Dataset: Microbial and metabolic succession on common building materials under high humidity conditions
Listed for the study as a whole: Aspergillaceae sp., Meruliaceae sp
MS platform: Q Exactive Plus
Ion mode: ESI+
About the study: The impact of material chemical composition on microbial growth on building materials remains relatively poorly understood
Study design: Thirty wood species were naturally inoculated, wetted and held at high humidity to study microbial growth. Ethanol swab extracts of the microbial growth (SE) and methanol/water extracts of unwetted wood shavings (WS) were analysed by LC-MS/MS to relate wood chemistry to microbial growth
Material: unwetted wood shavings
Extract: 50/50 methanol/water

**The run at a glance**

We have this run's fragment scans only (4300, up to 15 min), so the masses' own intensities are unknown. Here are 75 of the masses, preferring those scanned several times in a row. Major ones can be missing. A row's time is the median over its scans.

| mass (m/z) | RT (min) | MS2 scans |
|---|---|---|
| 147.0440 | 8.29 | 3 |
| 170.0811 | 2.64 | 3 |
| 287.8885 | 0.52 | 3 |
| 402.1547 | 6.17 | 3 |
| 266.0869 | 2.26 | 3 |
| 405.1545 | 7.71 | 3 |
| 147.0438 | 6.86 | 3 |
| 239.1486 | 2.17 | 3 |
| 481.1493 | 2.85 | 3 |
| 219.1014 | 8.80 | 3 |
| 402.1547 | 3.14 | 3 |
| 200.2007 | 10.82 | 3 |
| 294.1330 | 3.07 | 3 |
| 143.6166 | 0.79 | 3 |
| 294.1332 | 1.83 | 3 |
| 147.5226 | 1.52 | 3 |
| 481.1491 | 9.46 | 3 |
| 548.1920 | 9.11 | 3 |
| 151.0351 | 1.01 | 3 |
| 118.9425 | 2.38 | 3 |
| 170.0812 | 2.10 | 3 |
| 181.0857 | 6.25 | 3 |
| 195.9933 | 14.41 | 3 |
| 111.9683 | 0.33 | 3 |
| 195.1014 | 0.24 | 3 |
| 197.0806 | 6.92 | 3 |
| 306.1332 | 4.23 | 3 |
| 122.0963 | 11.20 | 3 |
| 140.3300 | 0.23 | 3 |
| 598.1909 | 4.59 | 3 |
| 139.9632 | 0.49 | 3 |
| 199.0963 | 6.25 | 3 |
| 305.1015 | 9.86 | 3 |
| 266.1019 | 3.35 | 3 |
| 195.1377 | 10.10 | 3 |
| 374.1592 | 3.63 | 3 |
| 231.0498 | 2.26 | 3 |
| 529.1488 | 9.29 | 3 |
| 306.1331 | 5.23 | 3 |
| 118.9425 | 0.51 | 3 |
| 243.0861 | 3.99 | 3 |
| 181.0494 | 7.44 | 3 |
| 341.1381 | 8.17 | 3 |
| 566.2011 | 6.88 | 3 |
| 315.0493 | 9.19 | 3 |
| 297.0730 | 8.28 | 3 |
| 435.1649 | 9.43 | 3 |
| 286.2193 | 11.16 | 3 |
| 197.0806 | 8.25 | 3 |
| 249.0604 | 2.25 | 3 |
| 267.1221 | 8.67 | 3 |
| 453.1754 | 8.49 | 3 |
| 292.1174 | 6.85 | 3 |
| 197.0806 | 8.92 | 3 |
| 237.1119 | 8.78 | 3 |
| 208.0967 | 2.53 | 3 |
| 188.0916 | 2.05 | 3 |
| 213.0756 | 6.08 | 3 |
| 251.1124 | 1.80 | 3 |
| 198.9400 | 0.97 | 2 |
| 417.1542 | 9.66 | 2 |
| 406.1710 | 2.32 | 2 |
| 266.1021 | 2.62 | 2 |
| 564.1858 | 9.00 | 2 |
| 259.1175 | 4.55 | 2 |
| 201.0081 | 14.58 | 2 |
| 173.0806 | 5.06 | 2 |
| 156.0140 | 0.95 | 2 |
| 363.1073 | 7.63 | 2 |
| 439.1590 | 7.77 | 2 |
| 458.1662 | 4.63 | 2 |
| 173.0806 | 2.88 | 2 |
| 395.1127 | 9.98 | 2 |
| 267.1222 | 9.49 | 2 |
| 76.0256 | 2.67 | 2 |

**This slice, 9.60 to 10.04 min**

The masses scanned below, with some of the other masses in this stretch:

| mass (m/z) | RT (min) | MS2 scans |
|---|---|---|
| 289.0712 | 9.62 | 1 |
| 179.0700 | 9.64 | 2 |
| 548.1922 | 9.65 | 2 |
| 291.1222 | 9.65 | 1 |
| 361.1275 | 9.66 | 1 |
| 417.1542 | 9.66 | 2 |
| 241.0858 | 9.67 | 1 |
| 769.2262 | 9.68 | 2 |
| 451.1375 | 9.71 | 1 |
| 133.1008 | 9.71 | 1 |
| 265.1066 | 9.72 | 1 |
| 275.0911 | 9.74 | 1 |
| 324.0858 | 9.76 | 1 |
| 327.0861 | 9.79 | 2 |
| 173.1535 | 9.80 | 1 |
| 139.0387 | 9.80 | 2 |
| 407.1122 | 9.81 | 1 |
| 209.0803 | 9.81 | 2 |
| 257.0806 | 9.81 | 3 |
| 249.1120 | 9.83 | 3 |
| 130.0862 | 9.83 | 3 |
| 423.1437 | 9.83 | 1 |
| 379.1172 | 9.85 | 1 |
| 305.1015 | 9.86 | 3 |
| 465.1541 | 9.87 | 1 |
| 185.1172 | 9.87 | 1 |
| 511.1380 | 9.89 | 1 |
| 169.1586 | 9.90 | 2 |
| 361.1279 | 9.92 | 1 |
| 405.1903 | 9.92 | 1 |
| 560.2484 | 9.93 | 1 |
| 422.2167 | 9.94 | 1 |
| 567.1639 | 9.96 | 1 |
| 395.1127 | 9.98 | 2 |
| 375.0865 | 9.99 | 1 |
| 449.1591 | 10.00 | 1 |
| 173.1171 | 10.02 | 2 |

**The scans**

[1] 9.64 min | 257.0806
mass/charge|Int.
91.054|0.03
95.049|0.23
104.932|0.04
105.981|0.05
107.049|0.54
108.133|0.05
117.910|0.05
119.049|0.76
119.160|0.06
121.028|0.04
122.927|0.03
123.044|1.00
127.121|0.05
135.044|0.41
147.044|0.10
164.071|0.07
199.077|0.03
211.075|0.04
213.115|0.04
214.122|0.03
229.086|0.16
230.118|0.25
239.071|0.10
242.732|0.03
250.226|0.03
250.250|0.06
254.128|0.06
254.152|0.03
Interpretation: Likely formula C15H12O4 ([M+H]+, ion C15H13O4+).
Peaks:
- 239.071 = C15H11O3+
- 229.086 = C14H13O3+
- 147.044 = C9H7O2+
- 135.044 = C8H7O2+
- 123.044 = C7H7O2+
- 119.049 = C8H7O+
- 107.049 = C7H7O+
- 95.049 = C6H7O+

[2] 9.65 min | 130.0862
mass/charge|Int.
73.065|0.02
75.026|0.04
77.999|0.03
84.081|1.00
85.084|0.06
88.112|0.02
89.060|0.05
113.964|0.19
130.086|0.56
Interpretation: Likely formula C6H11NO2 ([M+H]+, ion C6H12NO2+).
Peaks:
- 130.086 = C6H12NO2+ (precursor)
- 89.060 = C4H9O2+
- 84.081 = C5H10N+

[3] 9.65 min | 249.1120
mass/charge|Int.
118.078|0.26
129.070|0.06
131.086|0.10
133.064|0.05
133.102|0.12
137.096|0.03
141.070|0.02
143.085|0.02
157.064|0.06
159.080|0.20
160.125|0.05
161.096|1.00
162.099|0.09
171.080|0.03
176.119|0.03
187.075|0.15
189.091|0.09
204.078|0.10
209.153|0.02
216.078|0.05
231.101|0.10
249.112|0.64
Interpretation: Ion formula C14H17O4+; adduct and structure open.
Peaks:
- 249.112 = C14H17O4+ (precursor)
- 231.101 = C14H15O3+
- 204.078 = C12H12O3+•
- 189.091 = C12H13O2+
- 187.075 = C12H11O2+
- 161.096 = C11H13O+
- 159.080 = C11H11O+
- 157.064 = C11H9O+
- 133.102 = C10H13+
- 133.064 = C9H9O+
- 131.086 = C10H11+
- 129.070 = C10H9+
- 118.078 = C9H10+•

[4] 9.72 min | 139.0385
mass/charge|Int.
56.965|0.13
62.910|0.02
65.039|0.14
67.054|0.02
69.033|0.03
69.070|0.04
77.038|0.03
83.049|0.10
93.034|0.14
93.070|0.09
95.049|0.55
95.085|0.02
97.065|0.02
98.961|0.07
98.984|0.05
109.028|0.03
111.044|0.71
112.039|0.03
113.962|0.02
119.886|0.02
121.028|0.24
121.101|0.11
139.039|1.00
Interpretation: Ion formula C7H7O3+; adduct and structure open. Possibly formed in the source.
Peaks:
- 139.039 = C7H7O3+ (precursor)
- 121.028 = C7H5O2+
- 111.044 = C6H7O2+
- 95.049 = C6H7O+
- 93.034 = C6H5O+
- 83.049 = C5H7O+
- 69.033 = C4H5O+
- 65.039 = C5H5+

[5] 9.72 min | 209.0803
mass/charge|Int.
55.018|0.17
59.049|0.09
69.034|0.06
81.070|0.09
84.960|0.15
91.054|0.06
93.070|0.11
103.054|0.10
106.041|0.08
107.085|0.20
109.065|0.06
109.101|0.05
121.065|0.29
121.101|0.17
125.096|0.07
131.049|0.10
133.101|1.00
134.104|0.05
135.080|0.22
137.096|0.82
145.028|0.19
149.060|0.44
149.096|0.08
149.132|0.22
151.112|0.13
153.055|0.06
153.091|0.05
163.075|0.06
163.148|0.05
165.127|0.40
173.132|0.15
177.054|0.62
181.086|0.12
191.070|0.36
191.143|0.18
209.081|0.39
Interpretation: Ion formula C11H13O4+; adduct and structure open.
Peaks:
- 209.081 = C11H13O4+ (precursor)
- 191.070 = C11H11O3+
- 181.086 = C10H13O3+
- 177.054 = C10H9O3+
- 163.075 = C10H11O2+
- 153.091 = C9H13O2+
- 153.055 = C8H9O3+
- 149.060 = C9H9O2+
- 145.028 = C9H5O2+
- 137.096 = C9H13O+
- 135.080 = C9H11O+
- 131.049 = C9H7O+
- 125.096 = C8H13O+
- 121.101 = C9H13+
- 121.065 = C8H9O+
- 109.101 = C8H13+
- 109.065 = C7H9O+
- 107.085 = C8H11+
- 103.054 = C8H7+
- 93.070 = C7H9+
- 91.054 = C7H7+
- 81.070 = C6H9+
- 69.034 = C4H5O+
- 59.049 = C3H7O+
- 55.018 = C3H3O+

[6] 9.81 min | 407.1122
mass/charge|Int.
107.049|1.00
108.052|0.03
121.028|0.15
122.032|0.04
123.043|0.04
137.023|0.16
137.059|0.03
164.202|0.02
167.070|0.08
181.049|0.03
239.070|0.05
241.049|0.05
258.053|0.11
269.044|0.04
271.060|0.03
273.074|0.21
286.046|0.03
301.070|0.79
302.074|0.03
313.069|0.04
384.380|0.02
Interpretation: Best ion formula, uncertain: C23H19O7+.
Peaks:
- 313.069 = C17H13O6+
- 301.070 = C16H13O6+
- 273.074 = C15H13O5+
- 258.053 = C14H10O5+•
- 241.049 = C14H9O4+
- 239.070 = C15H11O3+
- 167.070 = C9H11O3+
- 137.023 = C7H5O3+
- 121.028 = C7H5O2+
- 107.049 = C7H7O+

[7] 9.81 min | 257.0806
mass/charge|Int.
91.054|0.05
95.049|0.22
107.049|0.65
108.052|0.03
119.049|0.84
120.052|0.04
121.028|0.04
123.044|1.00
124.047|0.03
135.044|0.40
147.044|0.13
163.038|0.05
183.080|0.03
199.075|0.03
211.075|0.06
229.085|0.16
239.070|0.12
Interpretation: Ion formula C15H13O4+; adduct and structure open. Possibly formed in the source.
Peaks:
- 239.070 = C15H11O3+
- 229.085 = C14H13O3+
- 211.075 = C14H11O2+
- 163.038 = C9H7O3+
- 147.044 = C9H7O2+
- 135.044 = C8H7O2+
- 123.044 = C7H7O2+
- 119.049 = C8H7O+
- 107.049 = C7H7O+
- 95.049 = C6H7O+
- 91.054 = C7H7+

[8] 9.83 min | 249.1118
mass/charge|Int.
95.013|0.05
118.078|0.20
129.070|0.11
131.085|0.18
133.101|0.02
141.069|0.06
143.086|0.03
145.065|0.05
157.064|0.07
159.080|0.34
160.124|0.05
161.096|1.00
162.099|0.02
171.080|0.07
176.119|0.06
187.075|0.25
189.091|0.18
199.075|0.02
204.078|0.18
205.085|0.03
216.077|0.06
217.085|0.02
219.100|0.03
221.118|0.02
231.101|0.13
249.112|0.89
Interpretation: Ion formula C14H17O4+; adduct and structure open.
Peaks:
- 249.112 = C14H17O4+ (precursor)
- 231.101 = C14H15O3+
- 204.078 = C12H12O3+•
- 189.091 = C12H13O2+
- 187.075 = C12H11O2+
- 171.080 = C12H11O+
- 161.096 = C11H13O+
- 159.080 = C11H11O+
- 157.064 = C11H9O+
- 145.065 = C10H9O+
- 141.069 = C11H9+
- 131.085 = C10H11+
- 129.070 = C10H9+
- 118.078 = C9H10+•
- 95.013 = C5H3O2+

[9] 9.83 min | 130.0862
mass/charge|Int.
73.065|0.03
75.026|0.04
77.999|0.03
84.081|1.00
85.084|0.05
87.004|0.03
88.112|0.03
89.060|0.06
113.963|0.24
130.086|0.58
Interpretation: Likely formula C6H11NO2 ([M+H]+, ion C6H12NO2+).
Chance of each structure for C6H11NO2 [M+H]+:
- Pipecolic acid, O=C(O)C1CCCCN1, p=0.11
- cycloleucine, NC1(C(=O)O)CCCC1, p=0.04
- none of these, p=0.85
Peaks:
- 130.086 = C6H12NO2+ (precursor)
- 89.060 = C4H9O2+
- 84.081 = C5H10N+

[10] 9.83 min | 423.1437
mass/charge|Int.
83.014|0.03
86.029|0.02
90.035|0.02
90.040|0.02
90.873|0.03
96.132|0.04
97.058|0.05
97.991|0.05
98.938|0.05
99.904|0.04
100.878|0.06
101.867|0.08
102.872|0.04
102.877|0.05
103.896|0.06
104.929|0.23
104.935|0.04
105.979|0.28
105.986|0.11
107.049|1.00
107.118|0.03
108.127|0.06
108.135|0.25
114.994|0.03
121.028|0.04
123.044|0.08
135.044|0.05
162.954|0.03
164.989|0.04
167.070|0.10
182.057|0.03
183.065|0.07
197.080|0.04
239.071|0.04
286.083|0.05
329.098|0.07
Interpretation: Ion formula C24H23O7+; adduct and structure open. Another ion of the same compound would help confirm this.
Peaks:
- 197.080 = C10H13O4+
- 183.065 = C9H11O4+
- 167.070 = C9H11O3+
- 135.044 = C8H7O2+
- 123.044 = C7H7O2+
- 121.028 = C7H5O2+
- 107.049 = C7H7O+

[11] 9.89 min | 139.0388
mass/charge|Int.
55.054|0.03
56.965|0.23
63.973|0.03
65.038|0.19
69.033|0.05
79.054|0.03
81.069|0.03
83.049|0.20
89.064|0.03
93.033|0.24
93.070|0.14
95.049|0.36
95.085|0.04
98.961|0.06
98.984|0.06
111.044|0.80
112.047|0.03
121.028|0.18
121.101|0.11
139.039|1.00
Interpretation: Ion formula C7H7O3+; adduct and structure open.
Peaks:
- 139.039 = C7H7O3+ (precursor)
- 121.028 = C7H5O2+
- 111.044 = C6H7O2+
- 95.049 = C6H7O+
- 93.033 = C6H5O+
- 83.049 = C5H7O+
- 69.033 = C4H5O+
- 65.038 = C5H5+

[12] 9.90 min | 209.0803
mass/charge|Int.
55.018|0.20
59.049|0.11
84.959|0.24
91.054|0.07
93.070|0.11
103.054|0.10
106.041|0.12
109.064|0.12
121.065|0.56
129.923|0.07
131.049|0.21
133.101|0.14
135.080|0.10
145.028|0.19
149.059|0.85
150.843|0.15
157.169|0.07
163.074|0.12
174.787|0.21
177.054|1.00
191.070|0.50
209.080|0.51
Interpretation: Ion formula C11H13O4+; adduct and structure open.
Peaks:
- 209.080 = C11H13O4+ (precursor)
- 191.070 = C11H11O3+
- 177.054 = C10H9O3+
- 149.059 = C9H9O2+
- 145.028 = C9H5O2+
- 135.080 = C9H11O+
- 131.049 = C9H7O+
- 121.065 = C8H9O+
- 109.064 = C7H9O+
- 106.041 = C7H6O+•
- 103.054 = C8H7+
- 93.070 = C7H9+
- 91.054 = C7H7+
- 59.049 = C3H7O+
- 55.018 = C3H3O+

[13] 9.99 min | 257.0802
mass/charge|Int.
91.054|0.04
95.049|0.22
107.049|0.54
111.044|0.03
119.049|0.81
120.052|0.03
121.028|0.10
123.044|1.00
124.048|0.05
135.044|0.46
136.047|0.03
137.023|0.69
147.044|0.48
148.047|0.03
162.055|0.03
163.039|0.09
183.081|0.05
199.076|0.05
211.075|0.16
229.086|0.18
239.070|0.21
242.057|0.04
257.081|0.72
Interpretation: Ion formula C15H13O4+; adduct and structure open. Possibly formed in the source.
Peaks:
- 257.081 = C15H13O4+ (precursor)
- 239.070 = C15H11O3+
- 229.086 = C14H13O3+
- 211.075 = C14H11O2+
- 199.076 = C13H11O2+
- 183.081 = C13H11O+
- 163.039 = C9H7O3+
- 147.044 = C9H7O2+
- 137.023 = C7H5O3+
- 135.044 = C8H7O2+
- 123.044 = C7H7O2+
- 121.028 = C7H5O2+
- 119.049 = C8H7O+
- 107.049 = C7H7O+
- 95.049 = C6H7O+

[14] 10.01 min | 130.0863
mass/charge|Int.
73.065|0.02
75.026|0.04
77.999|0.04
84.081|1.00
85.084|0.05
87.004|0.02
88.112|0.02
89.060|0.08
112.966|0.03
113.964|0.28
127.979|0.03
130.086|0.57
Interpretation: Likely formula C6H11NO2 ([M+H]+, ion C6H12NO2+).
Chance of each structure for C6H11NO2 [M+H]+:
- Pipecolic acid, O=C(O)C1CCCCN1, p=0.11
- cycloleucine, NC1(C(=O)O)CCCC1, p=0.04
- none of these, p=0.85
Peaks:
- 130.086 = C6H12NO2+ (precursor)
- 89.060 = C4H9O2+
- 84.081 = C5H10N+

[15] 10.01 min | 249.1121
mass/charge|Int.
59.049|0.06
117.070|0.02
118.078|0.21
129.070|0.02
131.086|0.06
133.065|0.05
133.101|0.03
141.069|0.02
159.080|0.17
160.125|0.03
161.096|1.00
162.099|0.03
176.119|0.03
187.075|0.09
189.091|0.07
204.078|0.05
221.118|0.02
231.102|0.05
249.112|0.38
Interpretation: Ion formula C14H17O4+; adduct and structure open.
Peaks:
- 249.112 = C14H17O4+ (precursor)
- 231.102 = C14H15O3+
- 189.091 = C12H13O2+
- 187.075 = C12H11O2+
- 161.096 = C11H13O+
- 159.080 = C11H11O+
- 133.065 = C9H9O+
- 131.086 = C10H11+
- 118.078 = C9H10+•
- 59.049 = C3H7O+

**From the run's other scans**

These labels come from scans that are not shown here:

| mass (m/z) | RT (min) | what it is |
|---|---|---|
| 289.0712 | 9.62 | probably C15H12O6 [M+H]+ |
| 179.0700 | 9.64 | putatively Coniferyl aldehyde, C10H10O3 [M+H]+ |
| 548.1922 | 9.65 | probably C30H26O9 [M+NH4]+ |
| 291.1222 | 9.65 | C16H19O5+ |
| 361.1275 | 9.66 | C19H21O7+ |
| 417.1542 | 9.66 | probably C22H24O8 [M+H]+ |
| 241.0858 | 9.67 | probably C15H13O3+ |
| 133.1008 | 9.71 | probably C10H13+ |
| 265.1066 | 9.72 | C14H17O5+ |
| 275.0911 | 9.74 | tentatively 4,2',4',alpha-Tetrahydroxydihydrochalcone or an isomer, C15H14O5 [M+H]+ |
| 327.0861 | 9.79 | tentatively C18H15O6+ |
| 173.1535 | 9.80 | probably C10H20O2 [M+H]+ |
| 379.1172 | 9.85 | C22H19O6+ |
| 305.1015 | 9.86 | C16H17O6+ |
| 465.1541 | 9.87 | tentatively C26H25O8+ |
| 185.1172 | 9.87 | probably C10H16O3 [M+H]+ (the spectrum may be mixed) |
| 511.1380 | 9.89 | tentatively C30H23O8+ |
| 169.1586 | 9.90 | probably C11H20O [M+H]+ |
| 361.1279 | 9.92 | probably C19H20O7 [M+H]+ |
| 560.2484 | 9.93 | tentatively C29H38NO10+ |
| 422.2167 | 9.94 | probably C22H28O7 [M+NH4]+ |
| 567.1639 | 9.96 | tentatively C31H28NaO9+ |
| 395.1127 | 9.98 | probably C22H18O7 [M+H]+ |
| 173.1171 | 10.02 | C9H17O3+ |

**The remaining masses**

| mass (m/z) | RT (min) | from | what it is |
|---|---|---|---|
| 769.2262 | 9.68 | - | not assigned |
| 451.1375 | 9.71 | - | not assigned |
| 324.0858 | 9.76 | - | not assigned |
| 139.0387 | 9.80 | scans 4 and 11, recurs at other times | C7H7O3+ (perhaps background, or a peak's tail) |
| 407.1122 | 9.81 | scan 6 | tentatively C23H19O7+ |
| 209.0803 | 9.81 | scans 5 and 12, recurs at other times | C11H13O4+ (perhaps background, or a peak's tail) |
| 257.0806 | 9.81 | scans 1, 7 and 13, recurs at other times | probably C15H12O4 [M+H]+ (perhaps background, or a peak's tail) |
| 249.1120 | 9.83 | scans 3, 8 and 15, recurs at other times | C14H17O4+ (perhaps background, or a peak's tail) |
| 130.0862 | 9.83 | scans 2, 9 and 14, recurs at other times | probably C6H11NO2 [M+H]+ (perhaps background, or a peak's tail) |
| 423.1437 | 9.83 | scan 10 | probably C24H23O7+ |
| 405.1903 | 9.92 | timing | probably [M+H]+ of the molecule that gives 422.2167 (C22H28O7) |
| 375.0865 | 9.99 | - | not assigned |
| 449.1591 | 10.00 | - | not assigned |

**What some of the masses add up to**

- At 9.94 min, 2 masses probably come from one molecule, C22H28O7: 422.2167 [M+NH4]+ and 405.1903 [M+H]+.